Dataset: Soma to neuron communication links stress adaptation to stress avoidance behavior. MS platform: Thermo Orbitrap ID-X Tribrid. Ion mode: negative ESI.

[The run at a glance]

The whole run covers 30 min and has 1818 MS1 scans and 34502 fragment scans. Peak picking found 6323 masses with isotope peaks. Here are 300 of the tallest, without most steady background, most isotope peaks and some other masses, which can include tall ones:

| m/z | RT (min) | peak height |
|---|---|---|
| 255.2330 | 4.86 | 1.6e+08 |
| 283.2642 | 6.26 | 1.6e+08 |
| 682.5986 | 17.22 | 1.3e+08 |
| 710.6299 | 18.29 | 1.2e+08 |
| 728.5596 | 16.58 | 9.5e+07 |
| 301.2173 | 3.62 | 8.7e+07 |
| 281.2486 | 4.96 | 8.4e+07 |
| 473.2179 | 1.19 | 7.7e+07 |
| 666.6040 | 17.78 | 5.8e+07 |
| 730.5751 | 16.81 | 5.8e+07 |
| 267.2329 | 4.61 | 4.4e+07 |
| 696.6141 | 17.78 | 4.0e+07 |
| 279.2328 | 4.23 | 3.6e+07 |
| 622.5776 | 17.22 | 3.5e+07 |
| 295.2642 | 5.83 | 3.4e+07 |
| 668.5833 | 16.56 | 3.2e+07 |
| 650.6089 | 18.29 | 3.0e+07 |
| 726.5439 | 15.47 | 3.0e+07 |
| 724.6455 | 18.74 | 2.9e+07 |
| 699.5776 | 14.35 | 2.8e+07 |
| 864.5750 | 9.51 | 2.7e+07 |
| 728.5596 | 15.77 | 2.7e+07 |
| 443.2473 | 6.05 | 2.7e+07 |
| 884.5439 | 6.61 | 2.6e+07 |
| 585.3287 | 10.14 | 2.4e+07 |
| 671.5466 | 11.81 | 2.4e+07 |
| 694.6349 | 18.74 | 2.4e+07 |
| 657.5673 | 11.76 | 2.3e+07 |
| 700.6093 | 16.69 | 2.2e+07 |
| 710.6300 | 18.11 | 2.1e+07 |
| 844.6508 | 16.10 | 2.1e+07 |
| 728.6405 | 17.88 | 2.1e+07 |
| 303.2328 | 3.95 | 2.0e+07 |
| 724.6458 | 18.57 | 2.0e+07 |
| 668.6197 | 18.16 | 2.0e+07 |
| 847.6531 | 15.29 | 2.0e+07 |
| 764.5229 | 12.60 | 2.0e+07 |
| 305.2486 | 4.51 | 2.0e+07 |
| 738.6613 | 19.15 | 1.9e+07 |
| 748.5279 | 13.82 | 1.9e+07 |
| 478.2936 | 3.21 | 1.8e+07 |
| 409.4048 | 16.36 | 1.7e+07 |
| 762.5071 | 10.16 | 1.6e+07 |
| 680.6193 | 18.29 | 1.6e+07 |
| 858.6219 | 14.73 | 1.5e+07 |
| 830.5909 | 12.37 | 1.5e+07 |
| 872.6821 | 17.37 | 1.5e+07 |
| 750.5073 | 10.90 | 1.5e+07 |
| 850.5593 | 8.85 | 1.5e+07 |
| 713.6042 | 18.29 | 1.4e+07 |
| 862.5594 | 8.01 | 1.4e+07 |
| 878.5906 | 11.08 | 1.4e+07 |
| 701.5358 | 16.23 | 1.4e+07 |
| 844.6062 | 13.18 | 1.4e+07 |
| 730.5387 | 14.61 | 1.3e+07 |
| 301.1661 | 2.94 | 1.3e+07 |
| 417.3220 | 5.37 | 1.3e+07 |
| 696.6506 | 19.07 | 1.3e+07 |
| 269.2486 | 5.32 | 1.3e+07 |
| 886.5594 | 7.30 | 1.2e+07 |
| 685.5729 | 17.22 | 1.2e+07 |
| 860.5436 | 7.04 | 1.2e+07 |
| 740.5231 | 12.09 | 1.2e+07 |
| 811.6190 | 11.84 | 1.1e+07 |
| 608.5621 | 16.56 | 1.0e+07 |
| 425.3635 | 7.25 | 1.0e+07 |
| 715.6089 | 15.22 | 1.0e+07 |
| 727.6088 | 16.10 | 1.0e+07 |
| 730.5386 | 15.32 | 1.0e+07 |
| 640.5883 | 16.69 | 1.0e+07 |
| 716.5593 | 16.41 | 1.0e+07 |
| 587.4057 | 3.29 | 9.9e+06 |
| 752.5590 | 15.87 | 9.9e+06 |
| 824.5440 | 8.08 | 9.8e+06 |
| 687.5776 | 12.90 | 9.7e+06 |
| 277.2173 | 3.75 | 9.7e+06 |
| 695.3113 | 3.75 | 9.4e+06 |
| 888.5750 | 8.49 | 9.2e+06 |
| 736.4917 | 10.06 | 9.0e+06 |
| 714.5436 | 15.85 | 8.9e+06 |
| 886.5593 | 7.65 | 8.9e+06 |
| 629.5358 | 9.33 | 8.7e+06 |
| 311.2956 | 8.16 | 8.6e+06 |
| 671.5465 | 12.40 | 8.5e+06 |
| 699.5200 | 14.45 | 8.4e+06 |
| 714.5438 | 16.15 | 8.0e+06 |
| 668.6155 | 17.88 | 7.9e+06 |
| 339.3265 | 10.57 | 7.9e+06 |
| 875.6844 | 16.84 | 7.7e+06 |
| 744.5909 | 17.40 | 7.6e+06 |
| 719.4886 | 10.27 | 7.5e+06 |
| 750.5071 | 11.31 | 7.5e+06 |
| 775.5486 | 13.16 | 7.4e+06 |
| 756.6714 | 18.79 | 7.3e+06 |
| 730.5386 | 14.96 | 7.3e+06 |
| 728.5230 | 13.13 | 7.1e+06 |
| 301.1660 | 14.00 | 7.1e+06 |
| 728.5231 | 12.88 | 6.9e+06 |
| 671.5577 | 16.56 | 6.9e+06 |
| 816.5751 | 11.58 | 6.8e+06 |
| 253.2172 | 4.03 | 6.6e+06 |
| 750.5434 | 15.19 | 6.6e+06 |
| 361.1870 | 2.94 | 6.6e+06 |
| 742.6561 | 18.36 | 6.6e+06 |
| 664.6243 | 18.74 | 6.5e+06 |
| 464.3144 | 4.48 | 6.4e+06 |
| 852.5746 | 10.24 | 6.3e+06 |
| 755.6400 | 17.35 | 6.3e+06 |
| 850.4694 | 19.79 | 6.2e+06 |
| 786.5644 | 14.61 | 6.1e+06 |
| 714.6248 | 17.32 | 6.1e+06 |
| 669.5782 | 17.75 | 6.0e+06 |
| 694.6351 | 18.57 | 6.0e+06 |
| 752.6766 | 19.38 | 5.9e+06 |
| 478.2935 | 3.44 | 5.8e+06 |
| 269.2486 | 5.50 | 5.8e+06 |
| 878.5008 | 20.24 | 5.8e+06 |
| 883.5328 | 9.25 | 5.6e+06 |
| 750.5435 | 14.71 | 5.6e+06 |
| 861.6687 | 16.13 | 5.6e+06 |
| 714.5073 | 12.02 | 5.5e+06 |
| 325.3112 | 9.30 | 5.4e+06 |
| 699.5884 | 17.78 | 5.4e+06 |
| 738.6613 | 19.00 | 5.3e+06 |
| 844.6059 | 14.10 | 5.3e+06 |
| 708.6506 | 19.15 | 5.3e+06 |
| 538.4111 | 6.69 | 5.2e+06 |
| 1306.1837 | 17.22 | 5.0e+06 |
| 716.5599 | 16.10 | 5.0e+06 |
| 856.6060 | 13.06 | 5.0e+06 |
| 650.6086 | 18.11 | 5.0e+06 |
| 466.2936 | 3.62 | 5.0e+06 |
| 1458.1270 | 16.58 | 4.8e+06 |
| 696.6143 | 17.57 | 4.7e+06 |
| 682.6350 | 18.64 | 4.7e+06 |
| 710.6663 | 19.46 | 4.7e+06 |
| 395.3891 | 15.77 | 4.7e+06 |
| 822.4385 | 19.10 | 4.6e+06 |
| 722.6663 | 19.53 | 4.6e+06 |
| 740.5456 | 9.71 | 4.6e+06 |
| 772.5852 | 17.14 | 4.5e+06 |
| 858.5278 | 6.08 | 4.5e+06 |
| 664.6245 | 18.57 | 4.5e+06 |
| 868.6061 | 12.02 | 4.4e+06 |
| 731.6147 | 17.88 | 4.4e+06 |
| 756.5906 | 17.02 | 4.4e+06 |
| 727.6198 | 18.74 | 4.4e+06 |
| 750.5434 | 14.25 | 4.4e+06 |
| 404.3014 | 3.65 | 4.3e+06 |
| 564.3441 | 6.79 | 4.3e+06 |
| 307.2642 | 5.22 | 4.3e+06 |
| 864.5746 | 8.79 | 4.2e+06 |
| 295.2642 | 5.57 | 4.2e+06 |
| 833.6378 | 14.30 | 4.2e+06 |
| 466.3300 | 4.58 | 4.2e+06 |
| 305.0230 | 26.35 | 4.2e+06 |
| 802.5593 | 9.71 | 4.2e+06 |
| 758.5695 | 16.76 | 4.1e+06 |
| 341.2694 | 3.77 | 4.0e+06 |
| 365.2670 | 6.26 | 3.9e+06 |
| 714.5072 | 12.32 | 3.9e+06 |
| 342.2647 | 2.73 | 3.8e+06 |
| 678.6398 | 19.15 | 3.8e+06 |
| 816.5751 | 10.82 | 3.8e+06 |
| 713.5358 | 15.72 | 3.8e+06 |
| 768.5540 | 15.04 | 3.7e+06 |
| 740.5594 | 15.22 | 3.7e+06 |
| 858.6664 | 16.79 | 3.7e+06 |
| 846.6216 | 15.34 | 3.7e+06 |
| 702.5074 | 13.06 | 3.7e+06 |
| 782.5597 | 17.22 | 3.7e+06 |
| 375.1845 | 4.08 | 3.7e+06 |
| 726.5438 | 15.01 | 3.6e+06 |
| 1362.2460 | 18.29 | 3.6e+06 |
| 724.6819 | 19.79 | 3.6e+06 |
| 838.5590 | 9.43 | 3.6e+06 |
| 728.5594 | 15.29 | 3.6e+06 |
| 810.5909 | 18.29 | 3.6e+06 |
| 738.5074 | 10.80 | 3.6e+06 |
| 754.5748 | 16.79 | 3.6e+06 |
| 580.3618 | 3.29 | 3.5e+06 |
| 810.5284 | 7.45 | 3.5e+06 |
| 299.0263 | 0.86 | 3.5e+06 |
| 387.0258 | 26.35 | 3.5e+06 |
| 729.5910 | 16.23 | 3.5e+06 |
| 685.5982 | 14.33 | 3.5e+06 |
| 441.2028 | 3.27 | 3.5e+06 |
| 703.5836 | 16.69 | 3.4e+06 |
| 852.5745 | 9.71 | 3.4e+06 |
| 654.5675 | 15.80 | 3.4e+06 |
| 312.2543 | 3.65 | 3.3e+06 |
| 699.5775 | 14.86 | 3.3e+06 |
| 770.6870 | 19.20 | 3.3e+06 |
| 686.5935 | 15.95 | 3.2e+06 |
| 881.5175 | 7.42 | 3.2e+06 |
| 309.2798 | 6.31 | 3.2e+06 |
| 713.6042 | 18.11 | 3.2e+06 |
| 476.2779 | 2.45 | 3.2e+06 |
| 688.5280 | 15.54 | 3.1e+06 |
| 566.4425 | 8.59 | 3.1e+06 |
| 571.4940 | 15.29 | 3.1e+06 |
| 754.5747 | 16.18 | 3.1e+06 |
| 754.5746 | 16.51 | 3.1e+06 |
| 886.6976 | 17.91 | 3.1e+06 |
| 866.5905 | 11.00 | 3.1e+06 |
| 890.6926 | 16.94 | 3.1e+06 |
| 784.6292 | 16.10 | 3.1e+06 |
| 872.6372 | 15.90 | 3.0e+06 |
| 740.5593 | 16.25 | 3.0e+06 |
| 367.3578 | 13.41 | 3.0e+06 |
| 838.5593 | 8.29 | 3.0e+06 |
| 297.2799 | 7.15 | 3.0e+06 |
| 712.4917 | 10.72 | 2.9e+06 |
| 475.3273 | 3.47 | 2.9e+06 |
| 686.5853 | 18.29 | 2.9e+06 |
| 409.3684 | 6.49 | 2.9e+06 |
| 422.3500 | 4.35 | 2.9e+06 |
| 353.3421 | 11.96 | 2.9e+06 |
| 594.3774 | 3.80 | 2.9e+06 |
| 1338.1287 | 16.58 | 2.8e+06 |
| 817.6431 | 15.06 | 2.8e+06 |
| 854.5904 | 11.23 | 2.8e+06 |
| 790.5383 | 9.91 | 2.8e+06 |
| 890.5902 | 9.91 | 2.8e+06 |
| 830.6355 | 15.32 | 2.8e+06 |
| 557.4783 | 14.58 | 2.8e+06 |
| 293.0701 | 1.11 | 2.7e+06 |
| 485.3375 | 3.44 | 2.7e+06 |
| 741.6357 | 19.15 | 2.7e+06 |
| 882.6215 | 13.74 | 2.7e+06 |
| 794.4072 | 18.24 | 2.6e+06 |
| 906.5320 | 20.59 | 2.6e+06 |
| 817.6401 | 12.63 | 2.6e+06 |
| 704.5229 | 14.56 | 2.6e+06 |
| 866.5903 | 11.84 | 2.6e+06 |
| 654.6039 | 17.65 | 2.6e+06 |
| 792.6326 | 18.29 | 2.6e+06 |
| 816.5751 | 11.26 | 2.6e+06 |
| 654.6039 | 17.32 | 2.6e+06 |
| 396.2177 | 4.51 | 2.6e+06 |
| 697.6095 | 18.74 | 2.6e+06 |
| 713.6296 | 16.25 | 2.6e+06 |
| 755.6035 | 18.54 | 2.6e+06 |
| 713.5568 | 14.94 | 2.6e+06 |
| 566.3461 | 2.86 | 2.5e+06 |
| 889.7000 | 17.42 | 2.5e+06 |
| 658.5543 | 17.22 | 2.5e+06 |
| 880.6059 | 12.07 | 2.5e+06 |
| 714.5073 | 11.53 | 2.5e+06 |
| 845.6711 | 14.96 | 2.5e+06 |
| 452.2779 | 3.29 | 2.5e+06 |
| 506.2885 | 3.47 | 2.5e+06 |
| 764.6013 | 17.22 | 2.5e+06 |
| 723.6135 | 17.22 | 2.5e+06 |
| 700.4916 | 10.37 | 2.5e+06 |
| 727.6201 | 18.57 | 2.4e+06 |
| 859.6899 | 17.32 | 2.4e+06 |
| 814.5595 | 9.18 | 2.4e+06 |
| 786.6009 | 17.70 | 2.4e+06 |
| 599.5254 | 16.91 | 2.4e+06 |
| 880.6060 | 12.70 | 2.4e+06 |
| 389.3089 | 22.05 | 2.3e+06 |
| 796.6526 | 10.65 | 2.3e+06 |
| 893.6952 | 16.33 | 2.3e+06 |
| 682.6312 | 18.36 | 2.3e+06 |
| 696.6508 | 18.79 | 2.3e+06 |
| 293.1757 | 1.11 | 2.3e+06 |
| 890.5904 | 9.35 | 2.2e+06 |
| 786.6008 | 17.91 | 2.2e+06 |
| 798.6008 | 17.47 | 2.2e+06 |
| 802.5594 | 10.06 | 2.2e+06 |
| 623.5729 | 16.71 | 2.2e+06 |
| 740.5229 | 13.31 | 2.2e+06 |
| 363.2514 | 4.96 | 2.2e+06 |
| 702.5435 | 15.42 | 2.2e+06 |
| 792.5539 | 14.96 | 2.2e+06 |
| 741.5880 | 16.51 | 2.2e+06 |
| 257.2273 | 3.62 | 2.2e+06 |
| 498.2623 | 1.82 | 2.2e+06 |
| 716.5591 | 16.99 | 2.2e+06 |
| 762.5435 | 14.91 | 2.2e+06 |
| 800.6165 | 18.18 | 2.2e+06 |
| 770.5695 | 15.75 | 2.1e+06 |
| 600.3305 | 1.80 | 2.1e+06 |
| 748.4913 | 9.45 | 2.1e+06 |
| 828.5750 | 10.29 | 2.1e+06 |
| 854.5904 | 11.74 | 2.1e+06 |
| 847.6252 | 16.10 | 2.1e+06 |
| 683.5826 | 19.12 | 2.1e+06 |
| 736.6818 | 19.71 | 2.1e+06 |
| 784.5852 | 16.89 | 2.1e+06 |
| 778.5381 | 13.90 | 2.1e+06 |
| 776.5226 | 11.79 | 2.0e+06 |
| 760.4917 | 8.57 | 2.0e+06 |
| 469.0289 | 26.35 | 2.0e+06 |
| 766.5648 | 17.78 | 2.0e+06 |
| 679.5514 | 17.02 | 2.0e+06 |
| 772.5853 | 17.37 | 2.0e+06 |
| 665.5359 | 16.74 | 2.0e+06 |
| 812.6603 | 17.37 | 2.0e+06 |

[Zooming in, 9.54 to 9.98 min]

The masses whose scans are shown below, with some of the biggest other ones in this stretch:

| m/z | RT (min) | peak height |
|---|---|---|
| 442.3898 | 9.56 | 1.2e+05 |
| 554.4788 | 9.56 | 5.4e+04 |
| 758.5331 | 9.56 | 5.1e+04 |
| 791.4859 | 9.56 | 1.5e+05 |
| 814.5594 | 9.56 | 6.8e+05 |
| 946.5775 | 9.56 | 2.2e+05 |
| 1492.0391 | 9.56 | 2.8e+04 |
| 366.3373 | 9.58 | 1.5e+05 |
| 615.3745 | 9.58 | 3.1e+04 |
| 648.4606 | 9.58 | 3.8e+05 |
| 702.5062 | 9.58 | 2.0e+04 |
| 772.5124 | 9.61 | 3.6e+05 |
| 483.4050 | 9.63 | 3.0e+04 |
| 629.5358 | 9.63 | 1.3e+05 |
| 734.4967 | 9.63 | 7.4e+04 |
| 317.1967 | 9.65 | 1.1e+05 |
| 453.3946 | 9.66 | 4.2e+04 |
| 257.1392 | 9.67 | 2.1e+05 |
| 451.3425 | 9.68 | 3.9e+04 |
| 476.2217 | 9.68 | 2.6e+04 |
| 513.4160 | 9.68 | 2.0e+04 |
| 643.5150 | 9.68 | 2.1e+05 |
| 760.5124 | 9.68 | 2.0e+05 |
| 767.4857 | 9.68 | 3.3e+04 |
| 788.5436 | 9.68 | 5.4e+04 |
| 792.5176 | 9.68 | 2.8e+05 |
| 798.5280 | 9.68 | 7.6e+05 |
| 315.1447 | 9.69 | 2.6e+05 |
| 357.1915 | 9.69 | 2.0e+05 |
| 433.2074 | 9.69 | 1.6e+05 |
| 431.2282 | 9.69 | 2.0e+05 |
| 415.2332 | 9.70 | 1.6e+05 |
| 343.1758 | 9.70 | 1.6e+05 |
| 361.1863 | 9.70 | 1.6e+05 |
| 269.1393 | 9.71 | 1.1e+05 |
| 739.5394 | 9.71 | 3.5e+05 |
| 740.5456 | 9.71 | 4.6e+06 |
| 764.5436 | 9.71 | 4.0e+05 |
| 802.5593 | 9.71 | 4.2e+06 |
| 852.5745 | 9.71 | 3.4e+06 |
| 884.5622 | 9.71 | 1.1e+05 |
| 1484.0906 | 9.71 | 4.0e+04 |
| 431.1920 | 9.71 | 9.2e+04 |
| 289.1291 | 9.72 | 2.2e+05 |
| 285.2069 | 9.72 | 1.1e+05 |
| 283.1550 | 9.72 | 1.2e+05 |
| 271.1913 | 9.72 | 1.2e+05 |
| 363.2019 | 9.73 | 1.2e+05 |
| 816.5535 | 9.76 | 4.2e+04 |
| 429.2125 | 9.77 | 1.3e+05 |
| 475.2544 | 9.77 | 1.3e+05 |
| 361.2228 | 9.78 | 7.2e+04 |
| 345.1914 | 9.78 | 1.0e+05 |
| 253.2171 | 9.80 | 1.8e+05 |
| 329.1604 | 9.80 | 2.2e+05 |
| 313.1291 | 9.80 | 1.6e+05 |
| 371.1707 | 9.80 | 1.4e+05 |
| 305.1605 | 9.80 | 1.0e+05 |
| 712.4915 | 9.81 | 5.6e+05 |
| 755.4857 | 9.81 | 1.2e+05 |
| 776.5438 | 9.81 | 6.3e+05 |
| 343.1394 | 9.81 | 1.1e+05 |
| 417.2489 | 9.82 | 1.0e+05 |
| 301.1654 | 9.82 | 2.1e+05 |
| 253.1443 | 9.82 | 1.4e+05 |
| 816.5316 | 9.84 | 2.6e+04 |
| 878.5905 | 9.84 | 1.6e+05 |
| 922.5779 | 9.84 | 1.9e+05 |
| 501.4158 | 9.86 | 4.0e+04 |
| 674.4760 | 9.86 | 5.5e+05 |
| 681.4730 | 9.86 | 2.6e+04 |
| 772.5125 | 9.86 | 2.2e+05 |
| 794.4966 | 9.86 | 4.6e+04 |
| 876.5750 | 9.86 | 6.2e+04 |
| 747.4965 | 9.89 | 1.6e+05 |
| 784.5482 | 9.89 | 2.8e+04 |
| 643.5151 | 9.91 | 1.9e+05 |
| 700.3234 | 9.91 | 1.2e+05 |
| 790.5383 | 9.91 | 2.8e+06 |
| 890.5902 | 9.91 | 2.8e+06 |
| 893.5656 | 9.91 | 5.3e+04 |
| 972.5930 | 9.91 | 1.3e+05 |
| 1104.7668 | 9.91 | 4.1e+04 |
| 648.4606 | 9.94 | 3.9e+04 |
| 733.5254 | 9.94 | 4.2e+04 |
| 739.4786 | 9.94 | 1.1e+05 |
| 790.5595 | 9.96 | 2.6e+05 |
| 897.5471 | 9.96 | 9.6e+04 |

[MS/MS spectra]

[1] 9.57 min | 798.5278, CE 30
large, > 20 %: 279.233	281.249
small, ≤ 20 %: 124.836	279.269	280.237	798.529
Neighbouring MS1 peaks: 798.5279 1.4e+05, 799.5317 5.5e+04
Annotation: Ion formula probably C43H77NO10P-. Likely class: Glycerophospholipids.
Peak assignments:
- 279.233 C18H31O2-
- 279.269 C19H35O-
- 281.249 C18H33O2-
- 798.529 C43H77NO10P- (precursor)

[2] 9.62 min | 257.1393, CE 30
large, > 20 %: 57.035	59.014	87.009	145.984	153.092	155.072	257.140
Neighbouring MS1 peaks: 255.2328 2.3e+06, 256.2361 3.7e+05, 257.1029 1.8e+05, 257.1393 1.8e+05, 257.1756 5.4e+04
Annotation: Composition C13H21O5-; not identified further.
Peak assignments:
- 57.035 C3H5O-
- 59.014 C2H3O2-
- 87.009 C3H3O3-
- 153.092 C9H13O2-
- 155.072 C8H11O3-
- 257.140 C13H21O5- (precursor)

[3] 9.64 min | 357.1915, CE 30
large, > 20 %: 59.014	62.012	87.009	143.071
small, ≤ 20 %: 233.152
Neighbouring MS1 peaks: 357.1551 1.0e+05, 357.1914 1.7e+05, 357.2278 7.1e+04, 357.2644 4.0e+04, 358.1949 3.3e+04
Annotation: Composition C18H29O7-; not identified further.
Peak assignments:
- 59.014 C2H3O2-
- 87.009 C3H3O3-
- 143.071 C7H11O3-

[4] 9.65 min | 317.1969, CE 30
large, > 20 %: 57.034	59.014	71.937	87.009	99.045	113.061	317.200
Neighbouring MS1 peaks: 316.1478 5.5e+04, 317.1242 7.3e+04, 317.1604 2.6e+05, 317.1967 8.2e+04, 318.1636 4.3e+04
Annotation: Composition C16H29O6-; not identified further.
Peak assignments:
- 57.034 C3H5O-
- 59.014 C2H3O2-
- 87.009 C3H3O3-
- 99.045 C5H7O2-
- 113.061 C6H9O2-
- 317.200 C16H29O6- (precursor)

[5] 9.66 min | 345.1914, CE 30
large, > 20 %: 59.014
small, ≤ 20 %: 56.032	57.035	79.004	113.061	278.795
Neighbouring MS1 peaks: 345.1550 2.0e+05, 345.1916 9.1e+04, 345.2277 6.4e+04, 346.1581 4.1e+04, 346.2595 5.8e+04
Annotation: Composition C17H29O7-; not identified further.
Peak assignments:
- 57.035 C3H5O-
- 59.014 C2H3O2-
- 113.061 C6H9O2-

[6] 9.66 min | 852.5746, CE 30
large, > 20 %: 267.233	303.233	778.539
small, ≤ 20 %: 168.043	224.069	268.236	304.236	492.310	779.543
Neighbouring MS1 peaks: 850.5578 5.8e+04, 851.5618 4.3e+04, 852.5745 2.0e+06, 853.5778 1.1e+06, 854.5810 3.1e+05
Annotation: PC 17:1_20:4, C45H80NO8P, [M+CH3COO]-; phosphatidylcholine by its class-specific fragments.
Peak assignments:
- 267.233 C17H31O2-
- 303.233 C20H31O2-
- 492.310 C24H47NO7P-
- 778.539 C44H77NO8P- loss of C3H6O2

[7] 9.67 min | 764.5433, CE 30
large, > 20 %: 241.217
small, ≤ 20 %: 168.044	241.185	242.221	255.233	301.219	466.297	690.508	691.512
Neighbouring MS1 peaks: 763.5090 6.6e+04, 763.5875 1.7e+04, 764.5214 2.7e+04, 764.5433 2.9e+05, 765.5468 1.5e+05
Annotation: The fragments point to phosphatidylcholine: PC 15:0_15:0, C38H76NO8P, [M+CH3COO]-.
Peak assignments:
- 241.217 C15H29O2-
- 690.508 C37H73NO8P- loss of C3H6O2

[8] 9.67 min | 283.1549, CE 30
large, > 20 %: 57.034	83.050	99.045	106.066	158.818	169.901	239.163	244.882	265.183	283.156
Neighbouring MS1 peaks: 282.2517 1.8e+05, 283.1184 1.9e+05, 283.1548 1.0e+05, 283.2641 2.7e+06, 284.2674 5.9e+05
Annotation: Composition C15H23O5-; not identified further. This scan alone may not settle the call. The spectrum may be mixed.

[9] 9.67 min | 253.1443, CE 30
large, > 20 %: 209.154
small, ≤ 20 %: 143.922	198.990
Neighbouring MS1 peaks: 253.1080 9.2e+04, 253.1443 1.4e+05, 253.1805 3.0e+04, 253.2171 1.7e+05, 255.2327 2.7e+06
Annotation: Likely formula C14H22O4 ([M-H]-, ion C14H21O4-). The spectrum may be mixed.
Possible structures for C14H22O4 [M-H]- (probability):
- C=C1C(=O)OC(CCCCCCCC)C1C(=O)O (0.26)
- 4-methyl-2-octyl-5-oxo-2H-furan-3-carboxylic acid, CCCCCCCCC1OC(=O)C(C)=C1C(=O)O (0.04)
- none of these (0.70)
Peak assignments:
- 209.154 C13H21O2- loss of CO2

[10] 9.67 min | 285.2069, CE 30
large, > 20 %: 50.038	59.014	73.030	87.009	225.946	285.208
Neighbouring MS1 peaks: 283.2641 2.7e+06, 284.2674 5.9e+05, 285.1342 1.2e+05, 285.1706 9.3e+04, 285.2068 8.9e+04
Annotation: Composition C16H29O4-; not identified further.
Peak assignments:
- 59.014 C2H3O2-
- 73.030 C3H5O2-
- 87.009 C3H3O3-
- 285.208 C16H29O4- (precursor)

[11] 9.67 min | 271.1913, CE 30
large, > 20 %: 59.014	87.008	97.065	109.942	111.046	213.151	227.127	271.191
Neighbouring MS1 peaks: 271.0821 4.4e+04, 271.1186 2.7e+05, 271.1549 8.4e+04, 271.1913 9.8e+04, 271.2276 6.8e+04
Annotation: Composition C15H27O4-; not identified further.
Peak assignments:
- 59.014 C2H3O2-
- 87.008 C3H3O3-
- 97.065 C6H9O-
- 111.046 C6H7O2-
- 271.191 C15H27O4- (precursor)

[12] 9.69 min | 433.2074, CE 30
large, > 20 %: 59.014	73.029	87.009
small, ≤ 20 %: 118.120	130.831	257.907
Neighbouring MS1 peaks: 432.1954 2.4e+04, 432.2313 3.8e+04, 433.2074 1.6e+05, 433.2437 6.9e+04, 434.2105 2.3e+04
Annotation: Composition C20H33O10-; not identified further.
Peak assignments:
- 59.014 C2H3O2-
- 73.029 C3H5O2-
- 87.009 C3H3O3-

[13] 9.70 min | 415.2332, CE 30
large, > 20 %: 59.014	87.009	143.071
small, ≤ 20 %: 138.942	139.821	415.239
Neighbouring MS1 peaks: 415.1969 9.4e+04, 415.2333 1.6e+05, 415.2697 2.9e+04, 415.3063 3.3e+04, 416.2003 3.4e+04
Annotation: Composition C21H35O8-; not identified further.
Possible structures for C20H34O6 [M+HCOO]- (probability):
- Platenolide II, CCC1CC(C)C(O)C=CC=CCC(C)OC(=O)CC(O)C(OC)C1O (0.29)
- none of these (0.71)
Peak assignments:
- 59.014 C2H3O2-
- 87.009 C3H3O3-
- 143.071 C7H11O3-
- 415.239 C21H35O8- (precursor)

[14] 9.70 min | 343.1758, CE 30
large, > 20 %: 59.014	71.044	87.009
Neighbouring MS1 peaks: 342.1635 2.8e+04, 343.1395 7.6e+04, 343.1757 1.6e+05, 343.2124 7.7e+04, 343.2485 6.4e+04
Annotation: Composition C17H27O7-; not identified further.
Peak assignments:
- 59.014 C2H3O2-
- 87.009 C3H3O3-

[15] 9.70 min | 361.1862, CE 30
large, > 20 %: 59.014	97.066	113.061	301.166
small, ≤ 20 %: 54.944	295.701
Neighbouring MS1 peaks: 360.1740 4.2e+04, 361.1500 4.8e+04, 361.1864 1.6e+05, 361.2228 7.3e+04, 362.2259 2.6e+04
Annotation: Composition C17H29O8-; not identified further.
Peak assignments:
- 59.014 C2H3O2-
- 97.066 C6H9O-
- 113.061 C6H9O2-
- 301.166 C15H25O6- loss of C2H4O2

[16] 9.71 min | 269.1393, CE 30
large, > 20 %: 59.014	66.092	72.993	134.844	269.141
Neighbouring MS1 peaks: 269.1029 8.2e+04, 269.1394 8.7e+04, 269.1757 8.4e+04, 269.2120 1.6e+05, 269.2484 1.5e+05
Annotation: Composition C14H21O5-; not identified further.
Peak assignments:
- 59.014 C2H3O2-
- 72.993 C2HO3-
- 269.141 C14H21O5- (precursor)

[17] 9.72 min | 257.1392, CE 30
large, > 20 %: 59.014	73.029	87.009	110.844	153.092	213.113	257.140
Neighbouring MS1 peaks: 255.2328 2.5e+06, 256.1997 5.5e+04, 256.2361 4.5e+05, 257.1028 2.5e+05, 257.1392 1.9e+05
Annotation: Composition C13H21O5-; not identified further.
Peak assignments:
- 59.014 C2H3O2-
- 73.029 C3H5O2-
- 87.009 C3H3O3-
- 153.092 C9H13O2-
- 213.113 C11H17O4- loss of C2H4O
- 257.140 C13H21O5- (precursor)

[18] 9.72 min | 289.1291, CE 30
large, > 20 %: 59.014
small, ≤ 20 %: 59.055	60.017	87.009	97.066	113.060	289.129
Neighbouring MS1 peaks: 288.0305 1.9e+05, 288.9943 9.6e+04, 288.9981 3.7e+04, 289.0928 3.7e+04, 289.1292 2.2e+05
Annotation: Ion formula probably C13H21O7-.
Peak assignments:
- 59.014 C2H3O2-
- 87.009 C3H3O3-
- 97.066 C6H9O-
- 113.060 C6H9O2-
- 289.129 C13H21O7- (precursor)

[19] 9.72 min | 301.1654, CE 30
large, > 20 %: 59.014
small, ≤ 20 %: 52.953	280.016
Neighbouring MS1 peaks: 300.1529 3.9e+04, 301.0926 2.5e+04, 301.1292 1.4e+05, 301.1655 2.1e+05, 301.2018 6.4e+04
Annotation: Composition C15H25O6-; not identified further.
Peak assignments:
- 59.014 C2H3O2-

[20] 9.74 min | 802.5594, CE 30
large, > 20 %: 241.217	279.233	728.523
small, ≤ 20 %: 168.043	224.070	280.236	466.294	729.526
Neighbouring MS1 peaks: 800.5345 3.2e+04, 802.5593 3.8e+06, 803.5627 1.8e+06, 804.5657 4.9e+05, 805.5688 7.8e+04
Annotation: phosphatidylcholine; PC 15:0_18:2; C41H78NO8P; [M+CH3COO]-.
Peak assignments:
- 241.217 C15H29O2-
- 279.233 C18H31O2-
- 466.294 C22H45NO7P-
- 728.523 C40H75NO8P- loss of C3H6O2

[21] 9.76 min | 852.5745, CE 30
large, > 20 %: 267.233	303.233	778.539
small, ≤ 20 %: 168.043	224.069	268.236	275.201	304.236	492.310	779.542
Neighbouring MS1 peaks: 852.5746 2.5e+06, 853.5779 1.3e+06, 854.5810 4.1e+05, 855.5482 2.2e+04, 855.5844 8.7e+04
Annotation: Fragments are those of a phosphatidylcholine. Mass fits PC 17:1_20:4, C45H80NO8P, as [M+CH3COO]-.
Peak assignments:
- 267.233 C17H31O2-
- 303.233 C20H31O2-
- 492.310 C24H47NO7P-
- 778.539 C44H77NO8P- loss of C3H6O2

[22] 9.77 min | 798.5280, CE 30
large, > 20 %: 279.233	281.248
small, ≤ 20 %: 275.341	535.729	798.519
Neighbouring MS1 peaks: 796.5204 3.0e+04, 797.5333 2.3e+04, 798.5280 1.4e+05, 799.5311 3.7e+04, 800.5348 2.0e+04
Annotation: Ion formula probably C43H77NO10P-. Likely class: Glycerophospholipids.
Peak assignments:
- 279.233 C18H31O2-
- 281.248 C18H33O2-

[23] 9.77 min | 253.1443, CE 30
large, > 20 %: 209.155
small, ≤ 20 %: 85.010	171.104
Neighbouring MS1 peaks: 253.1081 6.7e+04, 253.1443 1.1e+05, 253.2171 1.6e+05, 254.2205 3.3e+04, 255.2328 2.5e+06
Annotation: Likely formula C14H22O4 ([M-H]-, ion C14H21O4-). The spectrum may be mixed.
Possible structures for C14H22O4 [M-H]- (probability):
- C=C1C(=O)OC(CCCCCCCC)C1C(=O)O (0.26)
- 4-methyl-2-octyl-5-oxo-2H-furan-3-carboxylic acid, CCCCCCCCC1OC(=O)C(C)=C1C(=O)O (0.04)
- none of these (0.70)
Peak assignments:
- 209.155 C13H21O2- loss of CO2

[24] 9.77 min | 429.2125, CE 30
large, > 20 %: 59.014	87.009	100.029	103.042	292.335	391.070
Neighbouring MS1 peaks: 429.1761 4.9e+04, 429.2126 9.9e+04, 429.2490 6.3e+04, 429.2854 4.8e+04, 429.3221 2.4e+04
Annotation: Ion formula probably C21H33O9-. The spectrum may be mixed.
Peak assignments:
- 59.014 C2H3O2-
- 87.009 C3H3O3-

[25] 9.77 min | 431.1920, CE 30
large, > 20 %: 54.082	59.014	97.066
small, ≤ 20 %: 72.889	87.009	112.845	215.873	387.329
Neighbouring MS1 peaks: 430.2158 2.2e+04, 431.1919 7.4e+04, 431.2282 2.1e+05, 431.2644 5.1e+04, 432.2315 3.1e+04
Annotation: Composition C20H31O10-; not identified further. This scan alone may not settle the call. The spectrum may be mixed.
Peak assignments:
- 59.014 C2H3O2-
- 87.009 C3H3O3-
- 97.066 C6H9O-

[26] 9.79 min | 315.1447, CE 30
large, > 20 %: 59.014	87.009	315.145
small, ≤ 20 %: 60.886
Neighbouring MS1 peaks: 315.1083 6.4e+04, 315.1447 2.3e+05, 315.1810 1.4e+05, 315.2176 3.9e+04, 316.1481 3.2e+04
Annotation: Ion formula probably C15H23O7-. The spectrum may be mixed.
Peak assignments:
- 59.014 C2H3O2-
- 87.009 C3H3O3-
- 315.145 C15H23O7- (precursor)

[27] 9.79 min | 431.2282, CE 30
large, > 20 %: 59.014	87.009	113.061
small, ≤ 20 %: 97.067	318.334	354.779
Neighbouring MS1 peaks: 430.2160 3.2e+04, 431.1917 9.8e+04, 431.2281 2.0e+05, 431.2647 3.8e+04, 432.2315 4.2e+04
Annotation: Ion formula probably C21H35O9-.
Peak assignments:
- 59.014 C2H3O2-
- 87.009 C3H3O3-
- 97.067 C6H9O-
- 113.061 C6H9O2-

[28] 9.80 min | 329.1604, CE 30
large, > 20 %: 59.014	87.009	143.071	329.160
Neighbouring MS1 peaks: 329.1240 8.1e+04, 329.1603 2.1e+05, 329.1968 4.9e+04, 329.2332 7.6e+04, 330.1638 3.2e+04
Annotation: Ion formula probably C16H25O7-. This scan alone may not settle the call. The spectrum may be mixed.
Peak assignments:
- 59.014 C2H3O2-
- 87.009 C3H3O3-
- 143.071 C7H11O3-
- 329.160 C16H25O7- (precursor)

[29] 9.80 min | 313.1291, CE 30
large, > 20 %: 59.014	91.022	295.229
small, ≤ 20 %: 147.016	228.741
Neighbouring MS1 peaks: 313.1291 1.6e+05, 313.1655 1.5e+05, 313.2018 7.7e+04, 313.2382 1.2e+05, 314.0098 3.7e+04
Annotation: Ion formula probably C15H21O7-. This scan alone may not settle the call. The spectrum may be mixed.
Peak assignments:
- 59.014 C2H3O2-

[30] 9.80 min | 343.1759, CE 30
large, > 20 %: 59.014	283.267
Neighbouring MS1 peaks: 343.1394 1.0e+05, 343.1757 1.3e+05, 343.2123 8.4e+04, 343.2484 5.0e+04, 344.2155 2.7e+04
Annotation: Composition C17H27O7-; not identified further. This scan alone may not settle the call. The spectrum may be mixed.
Peak assignments:
- 59.014 C2H3O2-

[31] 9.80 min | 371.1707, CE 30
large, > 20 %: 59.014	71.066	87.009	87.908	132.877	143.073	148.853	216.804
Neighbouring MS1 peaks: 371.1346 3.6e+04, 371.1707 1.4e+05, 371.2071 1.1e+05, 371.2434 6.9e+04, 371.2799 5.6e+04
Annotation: Ion formula probably C18H27O8-. The spectrum may be mixed.

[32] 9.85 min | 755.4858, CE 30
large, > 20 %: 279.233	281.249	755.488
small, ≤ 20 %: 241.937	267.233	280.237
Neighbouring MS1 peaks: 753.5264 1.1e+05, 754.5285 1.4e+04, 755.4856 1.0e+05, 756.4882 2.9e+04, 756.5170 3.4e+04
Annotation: Ion formula probably C41H72O10P-.
Peak assignments:
- 267.233 C17H31O2-
- 279.233 C18H31O2-
- 281.249 C18H33O2-
- 755.488 C41H72O10P- (precursor)

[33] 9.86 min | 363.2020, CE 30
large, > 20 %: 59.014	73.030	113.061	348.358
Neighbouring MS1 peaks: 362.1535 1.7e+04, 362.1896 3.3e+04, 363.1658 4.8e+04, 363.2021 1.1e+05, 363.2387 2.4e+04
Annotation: Composition C17H31O8-; not identified further.
Peak assignments:
- 59.014 C2H3O2-
- 73.030 C3H5O2-
- 113.061 C6H9O2-

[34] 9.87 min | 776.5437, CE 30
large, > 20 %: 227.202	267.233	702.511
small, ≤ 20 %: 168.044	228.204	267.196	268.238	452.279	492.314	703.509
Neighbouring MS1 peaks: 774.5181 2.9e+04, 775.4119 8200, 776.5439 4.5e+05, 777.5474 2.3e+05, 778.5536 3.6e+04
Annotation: Level 3: PC 14:0_17:1 | C39H76NO8P | [M+CH3COO]-.
Peak assignments:
- 227.202 C14H27O2-
- 267.233 C17H31O2-
- 452.279 C21H43NO7P-

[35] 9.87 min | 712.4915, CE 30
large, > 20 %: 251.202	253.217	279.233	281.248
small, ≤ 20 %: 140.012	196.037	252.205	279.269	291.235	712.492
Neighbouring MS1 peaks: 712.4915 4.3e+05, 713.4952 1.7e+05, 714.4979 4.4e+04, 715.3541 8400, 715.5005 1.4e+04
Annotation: [M-H]- of PE 34:3, C39H72NO8P (rule-based lipid annotation).
Peak assignments:
- 140.012 C2H7NO4P-
- 251.202 C16H27O2-
- 253.217 C16H29O2-
- 279.233 C18H31O2-
- 281.248 C18H33O2-
- 712.492 C39H71NO8P- (precursor)

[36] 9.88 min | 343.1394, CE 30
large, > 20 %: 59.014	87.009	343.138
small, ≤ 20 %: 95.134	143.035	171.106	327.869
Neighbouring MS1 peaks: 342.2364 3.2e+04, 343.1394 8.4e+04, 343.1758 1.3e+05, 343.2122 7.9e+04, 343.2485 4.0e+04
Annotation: Composition C16H23O8-; not identified further.
Peak assignments:
- 59.014 C2H3O2-
- 87.009 C3H3O3-
- 143.035 C6H7O4-
- 343.138 C16H23O8- (precursor)

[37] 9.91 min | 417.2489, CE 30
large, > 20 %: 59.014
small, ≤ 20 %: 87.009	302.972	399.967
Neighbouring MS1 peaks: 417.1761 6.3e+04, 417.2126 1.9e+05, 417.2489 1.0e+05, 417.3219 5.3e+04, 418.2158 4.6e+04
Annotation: Composition C21H37O8-; not identified further.
Peak assignments:
- 59.014 C2H3O2-
- 87.009 C3H3O3-

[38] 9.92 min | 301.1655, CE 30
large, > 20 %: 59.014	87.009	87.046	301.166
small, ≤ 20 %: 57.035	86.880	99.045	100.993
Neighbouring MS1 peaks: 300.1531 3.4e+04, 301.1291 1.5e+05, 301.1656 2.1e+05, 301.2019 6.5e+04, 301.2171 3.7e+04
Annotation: Composition C15H25O6-; not identified further.
Peak assignments:
- 57.035 C3H5O-
- 59.014 C2H3O2-
- 87.009 C3H3O3-
- 87.046 C4H7O2-
- 99.045 C5H7O2-
- 301.166 C15H25O6- (precursor)

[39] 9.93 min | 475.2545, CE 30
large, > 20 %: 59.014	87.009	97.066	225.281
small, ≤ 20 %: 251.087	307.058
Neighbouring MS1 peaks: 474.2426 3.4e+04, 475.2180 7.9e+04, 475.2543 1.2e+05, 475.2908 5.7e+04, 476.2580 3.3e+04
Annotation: Composition C23H39O10-; not identified further.
Peak assignments:
- 59.014 C2H3O2-
- 87.009 C3H3O3-
- 97.066 C6H9O-
- 251.087 C20H11-

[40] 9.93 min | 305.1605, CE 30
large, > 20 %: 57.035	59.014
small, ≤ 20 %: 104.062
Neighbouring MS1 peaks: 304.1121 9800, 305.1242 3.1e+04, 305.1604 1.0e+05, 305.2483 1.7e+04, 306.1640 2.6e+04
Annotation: Composition C14H25O7-; not identified further.
Peak assignments:
- 57.035 C3H5O-
- 59.014 C2H3O2-

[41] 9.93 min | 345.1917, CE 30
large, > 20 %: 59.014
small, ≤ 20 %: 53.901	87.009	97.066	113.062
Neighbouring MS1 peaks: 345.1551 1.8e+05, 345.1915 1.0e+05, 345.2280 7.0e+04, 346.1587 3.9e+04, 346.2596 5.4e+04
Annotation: Composition C17H29O7-; not identified further.
Peak assignments:
- 59.014 C2H3O2-
- 87.009 C3H3O3-
- 97.066 C6H9O-
- 113.062 C6H9O2-

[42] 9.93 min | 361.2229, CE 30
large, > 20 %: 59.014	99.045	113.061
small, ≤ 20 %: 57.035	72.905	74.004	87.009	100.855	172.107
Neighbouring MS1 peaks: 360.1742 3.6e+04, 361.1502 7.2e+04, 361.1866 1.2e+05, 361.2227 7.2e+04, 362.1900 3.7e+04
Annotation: Composition C18H33O7-; not identified further.
Peak assignments:
- 57.035 C3H5O-
- 59.014 C2H3O2-
- 87.009 C3H3O3-
- 99.045 C5H7O2-
- 113.061 C6H9O2-

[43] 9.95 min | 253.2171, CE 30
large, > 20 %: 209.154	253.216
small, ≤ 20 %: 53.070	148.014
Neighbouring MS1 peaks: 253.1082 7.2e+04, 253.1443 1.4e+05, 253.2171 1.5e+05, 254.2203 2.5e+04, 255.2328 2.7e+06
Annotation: Composition C16H29O2-; not identified further. Possibly formed in the source.
Peak assignments:
- 209.154 C13H21O2- loss of C3H8
- 253.216 C16H29O2- (precursor)

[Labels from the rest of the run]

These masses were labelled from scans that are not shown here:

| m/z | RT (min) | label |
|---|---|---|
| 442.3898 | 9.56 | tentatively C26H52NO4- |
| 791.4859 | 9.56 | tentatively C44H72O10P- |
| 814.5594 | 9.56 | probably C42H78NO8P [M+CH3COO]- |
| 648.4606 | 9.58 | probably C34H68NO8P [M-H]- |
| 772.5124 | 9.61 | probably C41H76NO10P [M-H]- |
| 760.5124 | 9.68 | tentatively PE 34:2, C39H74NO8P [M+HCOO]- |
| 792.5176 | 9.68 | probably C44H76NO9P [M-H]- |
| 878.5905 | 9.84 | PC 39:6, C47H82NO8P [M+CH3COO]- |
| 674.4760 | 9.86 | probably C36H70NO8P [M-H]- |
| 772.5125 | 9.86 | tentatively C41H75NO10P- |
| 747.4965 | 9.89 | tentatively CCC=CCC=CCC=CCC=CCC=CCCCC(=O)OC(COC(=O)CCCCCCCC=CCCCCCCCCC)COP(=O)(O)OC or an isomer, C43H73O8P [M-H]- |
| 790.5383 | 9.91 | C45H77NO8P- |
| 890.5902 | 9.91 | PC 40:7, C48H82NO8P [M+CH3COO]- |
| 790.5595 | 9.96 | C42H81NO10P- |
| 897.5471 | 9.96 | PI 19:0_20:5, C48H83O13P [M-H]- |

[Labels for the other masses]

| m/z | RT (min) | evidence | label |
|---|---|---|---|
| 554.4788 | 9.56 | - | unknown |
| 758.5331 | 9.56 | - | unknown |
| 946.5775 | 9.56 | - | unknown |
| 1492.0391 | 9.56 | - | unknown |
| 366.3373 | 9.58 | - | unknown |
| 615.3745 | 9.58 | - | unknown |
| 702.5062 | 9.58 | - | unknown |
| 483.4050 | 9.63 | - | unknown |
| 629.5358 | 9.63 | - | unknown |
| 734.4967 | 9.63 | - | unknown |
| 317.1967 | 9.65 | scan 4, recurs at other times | C16H29O6- (perhaps background, or a peak's tail) |
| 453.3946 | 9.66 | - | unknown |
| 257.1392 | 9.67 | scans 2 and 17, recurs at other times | C13H21O5- (perhaps background, or a peak's tail) |
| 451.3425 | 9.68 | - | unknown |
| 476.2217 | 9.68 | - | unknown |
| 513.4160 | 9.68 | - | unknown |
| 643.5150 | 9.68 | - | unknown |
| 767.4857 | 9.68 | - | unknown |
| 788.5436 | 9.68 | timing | probably [M+HCOO]- of the molecule that gives 802.5593 (PC 15:0_18:2) |
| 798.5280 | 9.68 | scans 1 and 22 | tentatively C43H77NO10P- |
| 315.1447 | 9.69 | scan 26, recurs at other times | tentatively C15H23O7- (the spectrum may be mixed) (perhaps background, or a peak's tail) |
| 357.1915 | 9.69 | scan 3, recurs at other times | C18H29O7- (perhaps background, or a peak's tail) |
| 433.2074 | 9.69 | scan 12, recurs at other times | C20H33O10- (perhaps background, or a peak's tail) |
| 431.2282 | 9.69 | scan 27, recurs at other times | tentatively C21H35O9- (perhaps background, or a peak's tail) |
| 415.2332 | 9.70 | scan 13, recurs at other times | C21H35O8- (perhaps background, or a peak's tail) |
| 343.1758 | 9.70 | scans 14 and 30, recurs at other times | C17H27O7- (perhaps background, or a peak's tail) |
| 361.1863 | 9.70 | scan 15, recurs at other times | C17H29O8- (perhaps background, or a peak's tail) |
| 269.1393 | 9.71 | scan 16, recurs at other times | C14H21O5- (perhaps background, or a peak's tail) |
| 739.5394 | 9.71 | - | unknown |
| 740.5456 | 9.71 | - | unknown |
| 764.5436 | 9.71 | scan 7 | PC 15:0_15:0, C38H76NO8P [M+CH3COO]- |
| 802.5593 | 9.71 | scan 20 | PC 15:0_18:2, C41H78NO8P [M+CH3COO]- |
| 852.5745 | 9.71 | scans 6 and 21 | PC 17:1_20:4, C45H80NO8P [M+CH3COO]- |
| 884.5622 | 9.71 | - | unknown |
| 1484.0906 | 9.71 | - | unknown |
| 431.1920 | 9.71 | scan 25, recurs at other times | probably C20H31O10- (the spectrum may be mixed) (perhaps background, or a peak's tail) |
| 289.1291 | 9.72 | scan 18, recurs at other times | tentatively C13H21O7- (perhaps background, or a peak's tail) |
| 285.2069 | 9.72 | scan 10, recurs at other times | C16H29O4- (perhaps background, or a peak's tail) |
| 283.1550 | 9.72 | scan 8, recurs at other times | probably C15H23O5- (the spectrum may be mixed) (perhaps background, or a peak's tail) |
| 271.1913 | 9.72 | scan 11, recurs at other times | C15H27O4- (perhaps background, or a peak's tail) |
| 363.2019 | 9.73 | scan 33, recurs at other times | C17H31O8- (perhaps background, or a peak's tail) |
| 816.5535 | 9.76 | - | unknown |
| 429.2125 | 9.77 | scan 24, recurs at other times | tentatively C21H33O9- (the spectrum may be mixed) (perhaps background, or a peak's tail) |
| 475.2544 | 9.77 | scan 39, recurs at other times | C23H39O10- (perhaps background, or a peak's tail) |
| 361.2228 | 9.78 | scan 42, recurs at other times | C18H33O7- (perhaps background, or a peak's tail) |
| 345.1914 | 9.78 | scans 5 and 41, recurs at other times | C17H29O7- (perhaps background, or a peak's tail) |
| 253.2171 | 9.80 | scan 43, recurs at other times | C16H29O2- (perhaps background, or a peak's tail) |
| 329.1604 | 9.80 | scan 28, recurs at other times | tentatively C16H25O7- (the spectrum may be mixed) (perhaps background, or a peak's tail) |
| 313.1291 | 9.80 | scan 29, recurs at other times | tentatively C15H21O7- (the spectrum may be mixed) (perhaps background, or a peak's tail) |
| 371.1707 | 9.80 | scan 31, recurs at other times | tentatively C18H27O8- (the spectrum may be mixed) (perhaps background, or a peak's tail) |
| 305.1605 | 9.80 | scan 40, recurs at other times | C14H25O7- (perhaps background, or a peak's tail) |
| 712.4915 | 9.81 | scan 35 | PE 34:3, C39H72NO8P [M-H]- |
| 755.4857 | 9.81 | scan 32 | tentatively C41H72O10P- |
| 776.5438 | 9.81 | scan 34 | PC 14:0_17:1, C39H76NO8P [M+CH3COO]- |
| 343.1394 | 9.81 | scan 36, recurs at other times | C16H23O8- (perhaps background, or a peak's tail) |
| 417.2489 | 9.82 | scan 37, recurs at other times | C21H37O8- (perhaps background, or a peak's tail) |
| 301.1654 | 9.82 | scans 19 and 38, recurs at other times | C15H25O6- (perhaps background, or a peak's tail) |
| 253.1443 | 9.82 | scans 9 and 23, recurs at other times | probably C14H22O4 [M-H]- (the spectrum may be mixed) (perhaps background, or a peak's tail) |
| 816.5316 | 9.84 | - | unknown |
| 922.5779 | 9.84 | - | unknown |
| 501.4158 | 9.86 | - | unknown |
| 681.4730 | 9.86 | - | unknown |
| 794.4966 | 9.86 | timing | probably [M-H+CH3COONa]- of the molecule that gives 712.4915 (PE 34:3) |
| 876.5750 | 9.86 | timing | probably [M+HCOO]- of the molecule that gives 890.5902 (PC 40:7) |
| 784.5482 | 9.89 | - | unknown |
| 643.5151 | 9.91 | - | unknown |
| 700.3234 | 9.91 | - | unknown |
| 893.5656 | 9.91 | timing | probably [M+NO3]- of the molecule that gives 890.5902 (PC 40:7) |
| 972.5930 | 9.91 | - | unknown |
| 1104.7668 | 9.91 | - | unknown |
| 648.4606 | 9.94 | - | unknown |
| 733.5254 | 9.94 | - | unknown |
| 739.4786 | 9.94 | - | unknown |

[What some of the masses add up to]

- At 9.71 min, 2 masses probably come from one molecule, PC 15:0_18:2 (C41H78NO8P): 802.5593 [M+CH3COO]- and 788.5436 [M+HCOO]-.
- At 9.81 min, 2 masses probably come from one molecule, PE 34:3 (C39H72NO8P): 712.4915 [M-H]- and 794.4966 [M-H+CH3COONa]-.
- At 9.91 min, 3 masses probably come from one molecule, PC 40:7 (C48H82NO8P): 890.5902 [M+CH3COO]-, 876.5750 [M+HCOO]- and 893.5656 [M+NO3]-.